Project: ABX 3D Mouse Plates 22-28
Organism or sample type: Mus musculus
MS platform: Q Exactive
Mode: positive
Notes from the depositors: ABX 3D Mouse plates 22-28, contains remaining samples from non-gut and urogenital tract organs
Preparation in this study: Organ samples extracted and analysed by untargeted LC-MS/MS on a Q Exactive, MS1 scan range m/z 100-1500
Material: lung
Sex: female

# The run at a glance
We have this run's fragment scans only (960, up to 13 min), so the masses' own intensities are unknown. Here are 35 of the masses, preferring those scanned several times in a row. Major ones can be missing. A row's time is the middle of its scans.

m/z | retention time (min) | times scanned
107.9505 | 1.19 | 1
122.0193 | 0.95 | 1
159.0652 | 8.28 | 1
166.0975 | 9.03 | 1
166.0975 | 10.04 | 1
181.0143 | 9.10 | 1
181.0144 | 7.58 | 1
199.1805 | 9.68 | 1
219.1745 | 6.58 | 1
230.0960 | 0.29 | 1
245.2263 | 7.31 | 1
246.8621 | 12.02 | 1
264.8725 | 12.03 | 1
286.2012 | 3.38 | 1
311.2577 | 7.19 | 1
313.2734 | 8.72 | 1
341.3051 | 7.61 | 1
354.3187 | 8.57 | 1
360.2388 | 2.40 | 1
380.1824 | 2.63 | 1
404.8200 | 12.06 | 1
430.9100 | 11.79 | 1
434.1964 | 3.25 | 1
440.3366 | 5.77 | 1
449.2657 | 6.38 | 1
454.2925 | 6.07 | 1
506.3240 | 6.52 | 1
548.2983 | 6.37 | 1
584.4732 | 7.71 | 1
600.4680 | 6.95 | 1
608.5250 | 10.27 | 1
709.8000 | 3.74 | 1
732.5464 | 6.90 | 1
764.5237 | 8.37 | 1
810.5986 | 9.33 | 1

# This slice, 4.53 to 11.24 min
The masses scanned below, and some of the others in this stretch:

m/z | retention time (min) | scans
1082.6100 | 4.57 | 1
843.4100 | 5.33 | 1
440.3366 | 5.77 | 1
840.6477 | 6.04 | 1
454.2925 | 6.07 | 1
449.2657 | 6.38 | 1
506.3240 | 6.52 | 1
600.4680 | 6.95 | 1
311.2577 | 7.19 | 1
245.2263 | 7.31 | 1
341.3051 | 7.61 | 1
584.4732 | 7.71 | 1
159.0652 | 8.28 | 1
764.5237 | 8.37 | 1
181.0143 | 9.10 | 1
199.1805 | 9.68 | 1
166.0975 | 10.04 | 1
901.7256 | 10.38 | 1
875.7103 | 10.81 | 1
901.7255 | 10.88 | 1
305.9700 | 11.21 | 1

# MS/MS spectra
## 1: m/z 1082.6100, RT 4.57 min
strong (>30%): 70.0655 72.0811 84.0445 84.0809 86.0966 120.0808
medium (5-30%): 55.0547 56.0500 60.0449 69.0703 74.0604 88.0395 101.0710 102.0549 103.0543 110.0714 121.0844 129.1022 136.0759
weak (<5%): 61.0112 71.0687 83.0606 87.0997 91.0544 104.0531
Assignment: Small ions: 136.0759 C8H10NO+, 129.1022 C6H13N2O+, 120.0808 C8H10N+, 110.0714 C5H8N3+, 103.0543 C8H7+, 102.0549 C4H8NO2+, 101.0710 C4H9N2O+, 88.0395 C3H6NO2+, 86.0966 C5H12N+, 84.0809 C5H10N+, 84.0445 C4H6NO+, 74.0604 C3H8NO+, 72.0811 C4H10N+, 70.0655 C4H8N+, 69.0703 C5H9+, 60.0449 C2H6NO+, 56.0500 C3H6N+, 55.0547 C4H7+. Possible markers: 136.0759 (tyrosine immonium), 120.0808 (phenylalanine immonium), 110.0714 (histidine immonium). No confident formula. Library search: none.

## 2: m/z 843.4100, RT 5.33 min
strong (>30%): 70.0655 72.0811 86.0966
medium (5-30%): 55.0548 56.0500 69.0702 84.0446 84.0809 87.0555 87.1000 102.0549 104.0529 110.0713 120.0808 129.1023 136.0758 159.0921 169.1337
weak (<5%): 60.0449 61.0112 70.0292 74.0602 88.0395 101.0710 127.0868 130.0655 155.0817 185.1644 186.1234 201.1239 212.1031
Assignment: Small ions: 169.1337 C9H17N2O+, 159.0921 C10H11N2+, 136.0758 C8H10NO+, 129.1023 C6H13N2O+, 120.0808 C8H10N+, 110.0713 C5H8N3+, 102.0549 C4H8NO2+, 87.0555 C3H7N2O+, 86.0966 C5H12N+, 84.0809 C5H10N+, 84.0446 C4H6NO+, 72.0811 C4H10N+, 70.0655 C4H8N+, 69.0702 C5H9+, 56.0500 C3H6N+, 55.0548 C4H7+. Possible markers: 86.0966 (leucine or isoleucine immonium), 84.0809 (lysine or pipecolate immonium), 70.0655 (proline immonium). No confident formula. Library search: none.

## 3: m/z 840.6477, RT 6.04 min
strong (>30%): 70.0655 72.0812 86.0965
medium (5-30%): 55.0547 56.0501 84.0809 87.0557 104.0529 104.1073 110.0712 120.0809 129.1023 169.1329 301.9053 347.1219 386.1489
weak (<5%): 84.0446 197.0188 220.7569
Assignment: Small ions: 129.1023 C6H13N2O+, 120.0809 C8H10N+, 110.0712 C5H8N3+, 104.1073 C5H14NO+, 87.0557 C3H7N2O+, 86.0965 C5H12N+, 84.0809 C5H10N+, 72.0812 C4H10N+, 70.0655 C4H8N+, 56.0501 C3H6N+, 55.0547 C4H7+. Possible markers: 120.0809 (phenylalanine immonium), 86.0965 (leucine or isoleucine immonium), 84.0809 (lysine or pipecolate immonium). No confident formula. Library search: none.

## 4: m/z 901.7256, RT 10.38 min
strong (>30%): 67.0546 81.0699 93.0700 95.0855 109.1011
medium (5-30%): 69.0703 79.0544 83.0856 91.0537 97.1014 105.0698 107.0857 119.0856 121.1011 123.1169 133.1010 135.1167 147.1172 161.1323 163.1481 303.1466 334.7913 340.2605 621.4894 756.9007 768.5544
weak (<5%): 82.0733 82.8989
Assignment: Best ion formula, uncertain: C57H98NaO6+.
Assigned peaks: 67.0546 = C5H7+; 69.0703 = C5H9+; 79.0544 = C6H7+; 81.0699 = C6H9+; 83.0856 = C6H11+; 91.0537 = C7H7+; 93.0700 = C7H9+; 95.0855 = C7H11+; 97.1014 = C7H13+; 105.0698 = C8H9+; 107.0857 = C8H11+; 109.1011 = C8H13+; 119.0856 = C9H11+; 121.1011 = C9H13+; 123.1169 = C9H15+; 133.1010 = C10H13+; 135.1167 = C10H15+; 147.1172 = C11H15+; 161.1323 = C12H17+; 163.1481 = C12H19+; 621.4894 = C41H65O4+

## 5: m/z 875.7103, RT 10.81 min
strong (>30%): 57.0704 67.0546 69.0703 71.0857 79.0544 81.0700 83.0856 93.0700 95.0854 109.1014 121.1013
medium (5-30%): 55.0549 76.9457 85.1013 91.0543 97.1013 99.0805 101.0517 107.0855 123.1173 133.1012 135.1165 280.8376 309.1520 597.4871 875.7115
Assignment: Best ion formula, uncertain: C55H96NaO6+.
Assigned peaks: 55.0549 = C4H7+; 57.0704 = C4H9+; 67.0546 = C5H7+; 69.0703 = C5H9+; 71.0857 = C5H11+; 79.0544 = C6H7+; 81.0700 = C6H9+; 83.0856 = C6H11+; 85.1013 = C6H13+; 91.0543 = C7H7+; 93.0700 = C7H9+; 95.0854 = C7H11+; 97.1013 = C7H13+; 99.0805 = C6H11O+; 107.0855 = C8H11+; 109.1014 = C8H13+; 121.1013 = C9H13+; 123.1173 = C9H15+; 133.1012 = C10H13+; 135.1165 = C10H15+; 875.7115 = C55H96NaO6+ (precursor)

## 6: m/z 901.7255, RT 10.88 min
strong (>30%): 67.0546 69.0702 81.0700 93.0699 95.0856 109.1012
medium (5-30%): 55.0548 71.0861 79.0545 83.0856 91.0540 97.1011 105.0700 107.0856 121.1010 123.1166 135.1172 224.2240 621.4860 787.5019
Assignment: Best ion formula, uncertain: C57H98NaO6+.
Assigned peaks: 55.0548 = C4H7+; 67.0546 = C5H7+; 69.0702 = C5H9+; 71.0861 = C5H11+; 79.0545 = C6H7+; 81.0700 = C6H9+; 83.0856 = C6H11+; 91.0540 = C7H7+; 93.0699 = C7H9+; 95.0856 = C7H11+; 97.1011 = C7H13+; 105.0700 = C8H9+; 107.0856 = C8H11+; 109.1012 = C8H13+; 121.1010 = C9H13+; 123.1166 = C9H15+; 135.1172 = C10H15+

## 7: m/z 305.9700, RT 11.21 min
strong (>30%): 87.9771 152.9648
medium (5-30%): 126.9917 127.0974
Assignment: Reads as inorganic or metal-containing ion.

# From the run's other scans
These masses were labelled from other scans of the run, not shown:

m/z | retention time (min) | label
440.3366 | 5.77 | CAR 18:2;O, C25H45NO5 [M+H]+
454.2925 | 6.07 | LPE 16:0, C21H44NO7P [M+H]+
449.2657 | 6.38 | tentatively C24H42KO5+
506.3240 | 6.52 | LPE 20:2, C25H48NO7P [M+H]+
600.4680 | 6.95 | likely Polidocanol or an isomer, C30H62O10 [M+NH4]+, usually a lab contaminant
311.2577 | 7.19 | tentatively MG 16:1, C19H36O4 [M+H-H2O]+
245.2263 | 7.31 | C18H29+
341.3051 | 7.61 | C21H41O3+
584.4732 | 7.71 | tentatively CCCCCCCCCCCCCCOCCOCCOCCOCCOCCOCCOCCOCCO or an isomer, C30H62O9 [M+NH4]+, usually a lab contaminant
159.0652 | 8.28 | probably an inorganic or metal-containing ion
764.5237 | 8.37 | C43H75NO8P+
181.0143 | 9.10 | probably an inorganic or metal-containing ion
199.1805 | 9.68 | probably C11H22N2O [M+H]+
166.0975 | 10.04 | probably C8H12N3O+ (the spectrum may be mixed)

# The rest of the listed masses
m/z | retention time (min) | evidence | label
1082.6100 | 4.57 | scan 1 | unknown
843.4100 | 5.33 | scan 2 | unknown
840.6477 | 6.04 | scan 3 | unknown
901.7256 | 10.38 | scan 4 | tentatively C57H98NaO6+
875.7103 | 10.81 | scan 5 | tentatively C55H96NaO6+
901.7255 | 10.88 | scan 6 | tentatively C57H98NaO6+
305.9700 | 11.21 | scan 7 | probably an inorganic or metal-containing ion